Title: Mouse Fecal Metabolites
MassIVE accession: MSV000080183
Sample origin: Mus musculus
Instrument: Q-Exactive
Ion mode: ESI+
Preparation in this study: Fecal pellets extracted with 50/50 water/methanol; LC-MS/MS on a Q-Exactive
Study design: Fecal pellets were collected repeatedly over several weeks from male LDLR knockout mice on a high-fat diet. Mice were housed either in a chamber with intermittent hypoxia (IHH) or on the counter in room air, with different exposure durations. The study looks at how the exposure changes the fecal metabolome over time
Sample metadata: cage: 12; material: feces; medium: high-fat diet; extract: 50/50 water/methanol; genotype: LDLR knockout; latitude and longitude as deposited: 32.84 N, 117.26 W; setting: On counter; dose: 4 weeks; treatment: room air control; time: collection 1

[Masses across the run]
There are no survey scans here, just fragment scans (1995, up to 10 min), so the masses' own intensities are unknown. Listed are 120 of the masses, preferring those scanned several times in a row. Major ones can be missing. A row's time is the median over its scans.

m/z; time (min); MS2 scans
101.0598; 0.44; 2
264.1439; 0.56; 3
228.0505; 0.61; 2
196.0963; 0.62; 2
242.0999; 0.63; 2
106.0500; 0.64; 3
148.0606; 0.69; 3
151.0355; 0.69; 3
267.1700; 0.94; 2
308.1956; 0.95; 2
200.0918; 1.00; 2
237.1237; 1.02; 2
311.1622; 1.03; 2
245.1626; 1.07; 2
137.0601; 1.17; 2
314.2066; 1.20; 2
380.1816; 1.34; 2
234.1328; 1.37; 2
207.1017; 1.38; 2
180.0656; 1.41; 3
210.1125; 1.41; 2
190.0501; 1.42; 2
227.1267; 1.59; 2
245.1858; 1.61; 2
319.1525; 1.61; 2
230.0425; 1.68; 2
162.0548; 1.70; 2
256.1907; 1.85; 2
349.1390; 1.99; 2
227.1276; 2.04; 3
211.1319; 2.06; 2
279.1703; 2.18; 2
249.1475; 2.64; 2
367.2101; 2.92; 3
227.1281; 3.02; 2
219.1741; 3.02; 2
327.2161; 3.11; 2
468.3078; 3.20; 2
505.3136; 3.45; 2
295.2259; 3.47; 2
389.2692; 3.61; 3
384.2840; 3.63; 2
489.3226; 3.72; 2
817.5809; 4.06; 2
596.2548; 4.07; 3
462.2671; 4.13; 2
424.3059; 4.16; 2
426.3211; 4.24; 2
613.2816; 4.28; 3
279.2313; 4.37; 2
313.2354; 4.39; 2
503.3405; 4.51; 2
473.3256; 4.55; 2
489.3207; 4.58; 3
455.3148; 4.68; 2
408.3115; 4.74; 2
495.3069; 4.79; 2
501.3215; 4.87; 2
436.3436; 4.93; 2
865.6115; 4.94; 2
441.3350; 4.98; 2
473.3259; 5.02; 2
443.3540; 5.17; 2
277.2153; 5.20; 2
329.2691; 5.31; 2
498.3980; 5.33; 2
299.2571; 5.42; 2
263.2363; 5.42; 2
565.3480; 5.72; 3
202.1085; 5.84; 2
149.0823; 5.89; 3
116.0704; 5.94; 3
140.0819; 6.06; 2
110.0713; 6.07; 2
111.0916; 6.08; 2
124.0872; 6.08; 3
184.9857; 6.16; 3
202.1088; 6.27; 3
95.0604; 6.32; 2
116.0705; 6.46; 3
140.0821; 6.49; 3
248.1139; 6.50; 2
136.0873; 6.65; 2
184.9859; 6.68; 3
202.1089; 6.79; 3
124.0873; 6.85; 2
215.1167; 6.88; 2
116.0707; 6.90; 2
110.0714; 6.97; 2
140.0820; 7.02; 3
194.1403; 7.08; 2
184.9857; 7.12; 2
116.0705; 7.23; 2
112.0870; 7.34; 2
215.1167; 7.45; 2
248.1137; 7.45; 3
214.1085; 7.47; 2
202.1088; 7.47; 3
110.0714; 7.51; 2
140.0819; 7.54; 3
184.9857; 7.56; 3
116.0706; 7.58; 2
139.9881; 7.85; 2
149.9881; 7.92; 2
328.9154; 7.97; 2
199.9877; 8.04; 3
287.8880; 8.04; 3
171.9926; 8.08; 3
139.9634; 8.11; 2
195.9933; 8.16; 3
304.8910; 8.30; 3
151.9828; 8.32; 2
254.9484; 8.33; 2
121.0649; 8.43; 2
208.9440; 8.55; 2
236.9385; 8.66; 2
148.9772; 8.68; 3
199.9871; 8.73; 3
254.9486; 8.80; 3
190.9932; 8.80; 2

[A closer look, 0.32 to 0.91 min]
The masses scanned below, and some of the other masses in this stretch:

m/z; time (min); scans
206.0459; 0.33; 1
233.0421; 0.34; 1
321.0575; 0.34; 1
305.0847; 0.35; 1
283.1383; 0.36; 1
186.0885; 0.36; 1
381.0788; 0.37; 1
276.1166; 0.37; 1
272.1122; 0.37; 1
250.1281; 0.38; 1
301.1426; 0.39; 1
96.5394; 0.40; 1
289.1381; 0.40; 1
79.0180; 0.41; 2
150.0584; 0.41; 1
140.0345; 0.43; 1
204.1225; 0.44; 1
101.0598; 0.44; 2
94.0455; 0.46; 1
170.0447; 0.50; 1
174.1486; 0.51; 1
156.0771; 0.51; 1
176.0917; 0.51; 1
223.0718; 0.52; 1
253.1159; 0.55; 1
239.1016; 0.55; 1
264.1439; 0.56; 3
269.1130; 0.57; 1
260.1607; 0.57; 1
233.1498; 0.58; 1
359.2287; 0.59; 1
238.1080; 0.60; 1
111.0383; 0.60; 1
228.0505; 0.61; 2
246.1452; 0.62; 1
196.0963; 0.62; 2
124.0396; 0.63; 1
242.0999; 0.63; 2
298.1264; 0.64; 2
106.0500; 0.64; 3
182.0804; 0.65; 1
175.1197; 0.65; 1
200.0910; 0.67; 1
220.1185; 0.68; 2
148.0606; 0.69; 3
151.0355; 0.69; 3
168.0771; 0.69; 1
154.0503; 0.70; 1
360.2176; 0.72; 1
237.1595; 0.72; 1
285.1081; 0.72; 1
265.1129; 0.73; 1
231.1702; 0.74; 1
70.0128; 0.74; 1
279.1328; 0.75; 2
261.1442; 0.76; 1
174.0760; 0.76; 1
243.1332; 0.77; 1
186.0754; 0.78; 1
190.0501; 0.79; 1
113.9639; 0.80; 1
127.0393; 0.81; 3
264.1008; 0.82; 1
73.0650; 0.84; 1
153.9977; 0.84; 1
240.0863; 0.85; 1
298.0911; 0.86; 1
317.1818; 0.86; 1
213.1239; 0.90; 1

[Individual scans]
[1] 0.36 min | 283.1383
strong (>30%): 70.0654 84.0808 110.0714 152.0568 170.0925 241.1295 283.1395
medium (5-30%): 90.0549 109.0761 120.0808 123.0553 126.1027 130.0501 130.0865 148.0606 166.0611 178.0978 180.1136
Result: Losses from the precursor: C2H2O to 241.1295. Small ions: 130.0501 C5H8NO3+, 120.0808 C8H10N+, 109.0761 C6H9N2+, 90.0549 C3H8NO2+, 84.0808 C5H10N+, 70.0654 C4H8N+. No formula scored well. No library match.

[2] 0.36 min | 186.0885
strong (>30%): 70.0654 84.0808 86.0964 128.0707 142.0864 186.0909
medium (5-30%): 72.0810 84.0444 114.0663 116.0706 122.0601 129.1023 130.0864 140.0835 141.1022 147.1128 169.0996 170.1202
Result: Losses from the precursor: CH2O2 to 140.0835. Small ions: 116.0706 C5H10NO2+, 86.0964 C5H12N+, 84.0808 C5H10N+, 84.0444 C4H6NO+, 72.0810 C4H10N+, 70.0654 C4H8N+. Formula candidates: C7H12N3O3+ 0.09. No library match.

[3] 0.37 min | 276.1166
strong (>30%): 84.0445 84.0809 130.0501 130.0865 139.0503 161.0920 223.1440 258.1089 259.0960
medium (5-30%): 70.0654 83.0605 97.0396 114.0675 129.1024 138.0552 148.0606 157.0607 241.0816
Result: Small ions: 97.0396 C4H5N2O+, 84.0809 C5H10N+, 84.0445 C4H6NO+, 83.0605 C4H7N2+, 70.0654 C4H8N+. Formula candidates: C10H18N3O6+ 0.48. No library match.

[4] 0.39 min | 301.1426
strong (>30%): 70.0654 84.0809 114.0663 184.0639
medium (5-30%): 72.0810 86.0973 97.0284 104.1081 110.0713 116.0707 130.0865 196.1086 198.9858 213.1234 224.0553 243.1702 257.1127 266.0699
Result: Small ions: 116.0707 C5H10NO2+, 104.1081 C5H14NO+, 86.0973 C5H12N+, 84.0809 C5H10N+, 72.0810 C4H10N+, 70.0654 C4H8N+. No formula scored well. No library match.

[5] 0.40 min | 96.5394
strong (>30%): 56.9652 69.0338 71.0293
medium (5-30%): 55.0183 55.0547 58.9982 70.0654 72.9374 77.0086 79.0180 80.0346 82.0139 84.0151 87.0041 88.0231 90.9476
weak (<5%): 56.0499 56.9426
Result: No formula scored well. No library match.

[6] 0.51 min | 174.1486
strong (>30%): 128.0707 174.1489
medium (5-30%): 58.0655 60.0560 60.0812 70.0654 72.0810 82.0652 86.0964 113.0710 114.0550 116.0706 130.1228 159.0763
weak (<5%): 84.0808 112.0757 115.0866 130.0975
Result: Ion formula C9H20NO2+; adduct and structure open.
Peak assignments:
58.0655 = C3H8N+
60.0812 = C3H10N+
70.0654 = C4H8N+
72.0810 = C4H10N+
82.0652 = C5H8N+
84.0808 = C5H10N+
86.0964 = C5H12N+
112.0757 = C6H10NO+
116.0706 = C5H10NO2+
130.1228 = C7H16NO+
174.1489 = C9H20NO2+ (precursor)

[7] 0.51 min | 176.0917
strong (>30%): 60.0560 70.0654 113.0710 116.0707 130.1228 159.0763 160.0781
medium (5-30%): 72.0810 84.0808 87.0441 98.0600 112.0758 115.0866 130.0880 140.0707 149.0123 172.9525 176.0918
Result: C7H14NO4+; most likely C7H13NO4 as [M+H]+. No structure assigned.
Peak assignments:
70.0654 = C4H8N+
72.0810 = C4H10N+
84.0808 = C5H10N+
87.0441 = C4H7O2+
98.0600 = C5H8NO+
112.0758 = C6H10NO+
116.0707 = C5H10NO2+
140.0707 = C7H10NO2+
176.0918 = C7H14NO4+ (precursor)
Chance of each structure for C7H13NO4 [M+H]+:
CC(CC(=O)O)NC(C)C(=O)O 0.24
Spermidic acid, O=C(O)CCCNCCC(=O)O 0.11
something else 0.65

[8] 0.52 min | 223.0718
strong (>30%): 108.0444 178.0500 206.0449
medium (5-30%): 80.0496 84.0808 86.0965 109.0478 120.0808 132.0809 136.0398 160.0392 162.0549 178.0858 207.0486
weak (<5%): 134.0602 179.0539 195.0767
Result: C10H11N2O4+; most likely C10H10N2O4 as [M+H]+. No structure assigned.
Peak assignments:
80.0496 = C5H6N+
108.0444 = C6H6NO+
120.0808 = C8H10N+
132.0809 = C9H10N+
134.0602 = C8H8NO+
136.0398 = C7H6NO2+
160.0392 = C9H6NO2+
162.0549 = C9H8NO2+
178.0500 = C9H8NO3+
195.0767 = C9H11N2O3+
206.0449 = C10H8NO4+

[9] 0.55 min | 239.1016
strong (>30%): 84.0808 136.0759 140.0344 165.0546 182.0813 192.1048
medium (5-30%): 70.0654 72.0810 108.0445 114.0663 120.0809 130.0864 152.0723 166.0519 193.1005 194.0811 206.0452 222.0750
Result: Tentatively Gly-Tyr, NCC(=O)NC(Cc1ccc(O)cc1)C(=O)O or a related isomer (C11H14N2O4, [M+H]+). Class: Carboxylic acids and derivatives.
Peak assignments:
70.0654 = C4H8N+
72.0810 = C4H10N+
84.0808 = C5H10N+
108.0445 = C6H6NO+
120.0809 = C8H10N+
130.0864 = C6H12NO2+
136.0759 = C8H10NO+
140.0344 = C6H6NO3+
165.0546 = C9H9O3+
182.0813 = C9H12NO3+
194.0811 = C10H12NO3+
222.0750 = C11H12NO4+

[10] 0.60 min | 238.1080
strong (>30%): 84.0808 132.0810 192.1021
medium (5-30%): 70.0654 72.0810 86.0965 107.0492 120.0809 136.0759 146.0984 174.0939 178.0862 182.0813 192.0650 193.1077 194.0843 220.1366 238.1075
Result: C12H16NO4+; most likely C12H15NO4 as [M+H]+. No structure assigned.
Peak assignments:
70.0654 = C4H8N+
72.0810 = C4H10N+
84.0808 = C5H10N+
86.0965 = C5H12N+
107.0492 = C7H7O+
120.0809 = C8H10N+
132.0810 = C9H10N+
136.0759 = C8H10NO+
178.0862 = C10H12NO2+
182.0813 = C9H12NO3+
192.0650 = C10H10NO3+
192.1021 = C11H14NO2+
238.1075 = C12H16NO4+ (precursor)
Chance of each structure for C12H15NO4 [M+H]+:
2-[(2-methoxyacetyl)amino]-3-phenylpropanoic acid, COCC(=O)NC(Cc1ccccc1)C(=O)O 0.10
2-(2-carboxyethylamino)-3-phenylpropanoic acid, O=C(O)CCNC(Cc1ccccc1)C(=O)O (in silico) 0.05
something else 0.85

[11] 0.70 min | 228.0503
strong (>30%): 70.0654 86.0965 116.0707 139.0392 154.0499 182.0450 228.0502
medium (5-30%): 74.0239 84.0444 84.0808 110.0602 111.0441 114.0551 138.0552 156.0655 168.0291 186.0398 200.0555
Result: Ion formula probably C9H10NO6+.
Peak assignments:
74.0239 = C2H4NO2+
84.0444 = C4H6NO+
110.0602 = C6H8NO+
111.0441 = C6H7O2+
114.0551 = C5H8NO2+
138.0552 = C7H8NO2+
139.0392 = C7H7O3+
154.0499 = C7H8NO3+
156.0655 = C7H10NO3+
168.0291 = C7H6NO4+
182.0450 = C8H8NO4+
186.0398 = C7H8NO5+
200.0555 = C8H10NO5+
228.0502 = C9H10NO6+ (precursor)

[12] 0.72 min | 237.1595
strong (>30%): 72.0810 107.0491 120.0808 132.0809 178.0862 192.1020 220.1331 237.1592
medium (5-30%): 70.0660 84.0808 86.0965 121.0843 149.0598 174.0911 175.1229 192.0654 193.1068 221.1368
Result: Tentatively N-(4-aminobutyl)-3-(4-hydroxyphenyl)propanimidic acid, NCCCCNC(=O)CCc1ccc(O)cc1 (C13H20N2O2, [M+H]+).
Peak assignments:
70.0660 = C4H8N+
72.0810 = C4H10N+
84.0808 = C5H10N+
86.0965 = C5H12N+
107.0491 = C7H7O+
120.0808 = C8H10N+
132.0809 = C9H10N+
149.0598 = C9H9O2+
174.0911 = C11H12NO+
175.1229 = C11H15N2+
178.0862 = C10H12NO2+
192.1020 = C11H14NO2+
220.1331 = C13H18NO2+
237.1592 = C13H21N2O2+ (precursor)
Chance of each structure for C13H20N2O2 [M+H]+:
N-(4-aminobutyl)-3-(4-hydroxyphenyl)propanimidic acid, NCCCCNC(=O)CCc1ccc(O)cc1 0.61
N-(4-aminobutyl)-3-(2-hydroxyphenyl)propanamide, NCCCCNC(=O)CCc1ccccc1O 0.05
something else 0.34

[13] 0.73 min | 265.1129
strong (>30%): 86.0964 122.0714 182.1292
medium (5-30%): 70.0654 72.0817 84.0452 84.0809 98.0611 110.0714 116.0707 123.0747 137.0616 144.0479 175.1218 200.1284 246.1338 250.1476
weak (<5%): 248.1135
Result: Ion formula probably C12H17N4OS+. Class: Diazines.
Peak assignments:
70.0654 = C4H8N+
72.0817 = C4H10N+
84.0452 = C4H6NO+
84.0809 = C5H10N+
86.0964 = C5H12N+
98.0611 = C5H8NO+
110.0714 = C5H8N3+
122.0714 = C6H8N3+
144.0479 = C6H10NOS+
175.1218 = C11H15N2+

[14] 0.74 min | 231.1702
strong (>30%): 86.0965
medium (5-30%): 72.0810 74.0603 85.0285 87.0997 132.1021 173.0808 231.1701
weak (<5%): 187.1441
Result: Tentatively ValylIsoleucine, CCC(C)C(NC(=O)C(N)C(C)C)C(=O)O or a related isomer (C11H22N2O3, [M+H]+). Class: Carboxylic acids and derivatives.
Peak assignments:
72.0810 = C4H10N+
74.0603 = C3H8NO+
85.0285 = C4H5O2+
86.0965 = C5H12N+
132.1021 = C6H14NO2+
187.1441 = C9H19N2O2+
231.1701 = C11H23N2O3+ (precursor)

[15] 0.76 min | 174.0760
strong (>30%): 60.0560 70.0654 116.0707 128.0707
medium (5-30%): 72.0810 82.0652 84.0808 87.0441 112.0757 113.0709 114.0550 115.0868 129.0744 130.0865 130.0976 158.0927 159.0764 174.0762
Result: C7H12NO4+; most likely C7H11NO4 as [M+H]+. No structure assigned.
Peak assignments:
70.0654 = C4H8N+
72.0810 = C4H10N+
82.0652 = C5H8N+
84.0808 = C5H10N+
87.0441 = C4H7O2+
112.0757 = C6H10NO+
114.0550 = C5H8NO2+
116.0707 = C5H10NO2+
128.0707 = C6H10NO2+
130.0865 = C6H12NO2+
174.0762 = C7H12NO4+ (precursor)

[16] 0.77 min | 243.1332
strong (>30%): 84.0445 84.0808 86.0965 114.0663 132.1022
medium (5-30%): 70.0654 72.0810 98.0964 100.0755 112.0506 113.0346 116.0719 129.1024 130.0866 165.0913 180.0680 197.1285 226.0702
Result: Ion formula C11H19N2O4+; adduct and structure open.
Peak assignments:
70.0654 = C4H8N+
72.0810 = C4H10N+
84.0445 = C4H6NO+
84.0808 = C5H10N+
86.0965 = C5H12N+
98.0964 = C6H12N+
100.0755 = C5H10NO+
113.0346 = C4H5N2O2+
129.1024 = C6H13N2O+
130.0866 = C6H12NO2+
132.1022 = C6H14NO2+
165.0913 = C10H13O2+
197.1285 = C10H17N2O2+

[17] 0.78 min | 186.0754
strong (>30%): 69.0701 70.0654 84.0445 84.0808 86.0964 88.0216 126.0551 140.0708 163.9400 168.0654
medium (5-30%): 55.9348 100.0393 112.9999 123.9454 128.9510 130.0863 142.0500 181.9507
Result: C8H12NO4+; most likely C8H11NO4 as [M+H]+. No structure assigned.
Peak assignments:
69.0701 = C5H9+
70.0654 = C4H8N+
84.0445 = C4H6NO+
84.0808 = C5H10N+
86.0964 = C5H12N+
100.0393 = C4H6NO2+
126.0551 = C6H8NO2+
130.0863 = C6H12NO2+
140.0708 = C7H10NO2+
142.0500 = C6H8NO3+
168.0654 = C8H10NO3+

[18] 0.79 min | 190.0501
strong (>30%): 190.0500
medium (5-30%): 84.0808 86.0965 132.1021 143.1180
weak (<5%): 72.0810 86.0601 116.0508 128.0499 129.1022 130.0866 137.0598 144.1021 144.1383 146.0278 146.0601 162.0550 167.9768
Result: Ion formula probably C10H8NO3+. The call may need more than this one scan.

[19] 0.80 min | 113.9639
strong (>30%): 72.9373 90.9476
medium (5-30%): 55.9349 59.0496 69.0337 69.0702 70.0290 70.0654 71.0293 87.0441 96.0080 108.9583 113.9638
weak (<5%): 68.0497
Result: Probably not a sample metabolite as such: iron adduct ion, FeC2H4NO+.

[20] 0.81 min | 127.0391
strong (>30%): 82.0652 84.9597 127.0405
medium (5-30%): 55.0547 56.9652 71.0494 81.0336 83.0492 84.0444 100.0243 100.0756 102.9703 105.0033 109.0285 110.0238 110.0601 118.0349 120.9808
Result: Losses from the precursor: H2O to 109.0285, CO2 to 83.0492, CH2O2 to 81.0336. Small ions: 55.0547 C4H7+. No formula scored well. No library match.

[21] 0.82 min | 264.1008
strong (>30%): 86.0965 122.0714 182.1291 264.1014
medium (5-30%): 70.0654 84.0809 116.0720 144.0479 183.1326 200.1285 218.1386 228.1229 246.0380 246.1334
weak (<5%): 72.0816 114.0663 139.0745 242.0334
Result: Small ions: 86.0965 C5H12N+, 84.0809 C5H10N+, 70.0654 C4H8N+. No formula scored well. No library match.

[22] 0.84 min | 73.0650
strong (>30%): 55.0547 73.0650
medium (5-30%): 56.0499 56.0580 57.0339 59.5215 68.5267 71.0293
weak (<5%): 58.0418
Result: C4H9O+; most likely C4H8O as [M+H]+. No structure assigned. Class: Organooxygen compounds.
Peak assignments:
55.0547 = C4H7+
57.0339 = C3H5O+
73.0650 = C4H9O+ (precursor)
Chance of each structure for C4H8O [M+H]+:
2-methylpropanal, CC(C)C=O 0.39
Butanone, CCC(C)=O 0.11
something else 0.50

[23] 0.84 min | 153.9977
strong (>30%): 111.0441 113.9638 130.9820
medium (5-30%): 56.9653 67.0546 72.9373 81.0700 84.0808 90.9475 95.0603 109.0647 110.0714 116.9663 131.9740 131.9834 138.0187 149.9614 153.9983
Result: Likely inorganic or metal-containing ion.

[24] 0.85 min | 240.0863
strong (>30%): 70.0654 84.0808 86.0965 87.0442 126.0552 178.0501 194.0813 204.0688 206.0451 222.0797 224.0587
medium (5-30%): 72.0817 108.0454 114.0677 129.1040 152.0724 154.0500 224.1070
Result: Ion formula probably C11H14NO5+.
Peak assignments:
70.0654 = C4H8N+
72.0817 = C4H10N+
84.0808 = C5H10N+
87.0442 = C4H7O2+
108.0454 = C6H6NO+
126.0552 = C6H8NO2+
154.0500 = C7H8NO3+
178.0501 = C9H8NO3+
194.0813 = C10H12NO3+
206.0451 = C10H8NO4+

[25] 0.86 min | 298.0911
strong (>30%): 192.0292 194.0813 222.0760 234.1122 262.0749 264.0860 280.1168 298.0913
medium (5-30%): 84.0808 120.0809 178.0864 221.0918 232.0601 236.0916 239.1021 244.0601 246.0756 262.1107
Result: Losses from the precursor: 3 H2O to 244.0601. Small ions: 120.0809 C8H10N+, 84.0808 C5H10N+. No formula scored well. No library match.

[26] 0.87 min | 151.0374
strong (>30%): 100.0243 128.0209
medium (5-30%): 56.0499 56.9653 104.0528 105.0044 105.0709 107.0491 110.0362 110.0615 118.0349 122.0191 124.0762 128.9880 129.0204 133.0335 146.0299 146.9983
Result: Ion formula probably C6H8NaO3+. This ion alone may not settle the call. Much of the strong signal is not assigned to this ion.

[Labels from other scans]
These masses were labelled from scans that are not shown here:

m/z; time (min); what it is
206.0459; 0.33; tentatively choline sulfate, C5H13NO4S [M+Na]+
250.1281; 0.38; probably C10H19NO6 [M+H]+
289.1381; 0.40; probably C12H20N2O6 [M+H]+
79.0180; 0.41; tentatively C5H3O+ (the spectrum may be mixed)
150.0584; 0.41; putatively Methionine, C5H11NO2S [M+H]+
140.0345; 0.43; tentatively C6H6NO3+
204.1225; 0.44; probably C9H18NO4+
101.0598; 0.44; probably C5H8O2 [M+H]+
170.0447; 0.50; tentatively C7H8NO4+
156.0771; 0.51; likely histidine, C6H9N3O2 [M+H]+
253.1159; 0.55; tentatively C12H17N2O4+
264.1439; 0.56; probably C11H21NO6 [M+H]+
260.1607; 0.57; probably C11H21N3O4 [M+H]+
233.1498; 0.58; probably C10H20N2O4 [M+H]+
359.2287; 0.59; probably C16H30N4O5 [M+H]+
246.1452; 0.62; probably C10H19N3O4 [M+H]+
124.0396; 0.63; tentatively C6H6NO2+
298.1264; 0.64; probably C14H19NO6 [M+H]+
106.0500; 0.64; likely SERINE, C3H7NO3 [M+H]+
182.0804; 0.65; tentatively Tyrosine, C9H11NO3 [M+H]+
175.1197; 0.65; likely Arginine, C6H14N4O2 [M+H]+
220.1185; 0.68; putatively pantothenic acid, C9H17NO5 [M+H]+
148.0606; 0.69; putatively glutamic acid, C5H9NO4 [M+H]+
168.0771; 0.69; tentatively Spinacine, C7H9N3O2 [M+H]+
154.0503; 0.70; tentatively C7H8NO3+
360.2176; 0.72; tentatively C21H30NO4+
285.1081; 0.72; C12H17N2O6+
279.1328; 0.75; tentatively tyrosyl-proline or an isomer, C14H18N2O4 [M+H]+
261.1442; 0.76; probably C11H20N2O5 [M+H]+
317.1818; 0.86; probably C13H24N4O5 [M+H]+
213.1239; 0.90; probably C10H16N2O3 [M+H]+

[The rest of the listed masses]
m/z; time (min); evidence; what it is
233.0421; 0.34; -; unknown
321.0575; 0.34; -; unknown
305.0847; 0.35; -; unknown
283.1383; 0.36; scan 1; unknown
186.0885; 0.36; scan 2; unknown
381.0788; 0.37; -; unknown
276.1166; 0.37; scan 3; unknown
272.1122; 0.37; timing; probably [M+Na]+ of the molecule that gives 250.1281 (C10H19NO6)
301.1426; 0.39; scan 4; unknown
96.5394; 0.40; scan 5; unknown
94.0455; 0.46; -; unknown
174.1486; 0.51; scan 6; C9H20NO2+
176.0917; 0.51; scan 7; probably C7H13NO4 [M+H]+
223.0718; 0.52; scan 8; probably C10H10N2O4 [M+H]+
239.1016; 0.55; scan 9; tentatively Gly-Tyr or an isomer, C11H14N2O4 [M+H]+
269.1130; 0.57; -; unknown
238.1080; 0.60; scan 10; probably C12H15NO4 [M+H]+
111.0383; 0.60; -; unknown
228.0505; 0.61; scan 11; tentatively C9H10NO6+
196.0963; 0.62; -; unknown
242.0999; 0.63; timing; probably [M+Na]+ of the molecule that gives 220.1185 (putatively pantothenic acid)
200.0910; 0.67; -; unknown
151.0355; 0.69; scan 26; tentatively C6H8NaO3+ (the spectrum may be mixed)
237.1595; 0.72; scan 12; tentatively N-(4-aminobutyl)-3-(4-hydroxyphenyl)propanimidic acid, C13H20N2O2 [M+H]+
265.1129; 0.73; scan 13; tentatively C12H17N4OS+
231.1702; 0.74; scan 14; tentatively ValylIsoleucine or an isomer, C11H22N2O3 [M+H]+
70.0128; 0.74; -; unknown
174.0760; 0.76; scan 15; probably C7H11NO4 [M+H]+
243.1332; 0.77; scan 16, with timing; probably [M+H-H2O]+ of the molecule that gives 261.1442 (C11H20N2O5)
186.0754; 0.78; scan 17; probably C8H11NO4 [M+H]+
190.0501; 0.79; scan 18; tentatively C10H8NO3+
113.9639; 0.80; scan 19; probably an iron adduct ion
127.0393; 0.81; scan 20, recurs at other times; unknown (perhaps background, or a peak's tail)
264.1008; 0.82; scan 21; unknown
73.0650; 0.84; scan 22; probably C4H8O [M+H]+
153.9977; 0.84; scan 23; probably an inorganic or metal-containing ion
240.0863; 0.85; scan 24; tentatively C11H14NO5+
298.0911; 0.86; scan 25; unknown

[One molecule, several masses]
- At 0.38 min, 2 masses probably come from one molecule, C10H19NO6: 250.1281 [M+H]+ and 272.1122 [M+Na]+.
- At 0.68 min, 2 masses probably come from one molecule, putatively pantothenic acid (C9H17NO5): 220.1185 [M+H]+ and 242.0999 [M+Na]+.
- At 0.76 min, 2 masses probably come from one molecule, C11H20N2O5: 261.1442 [M+H]+ and 243.1332 [M+H-H2O]+.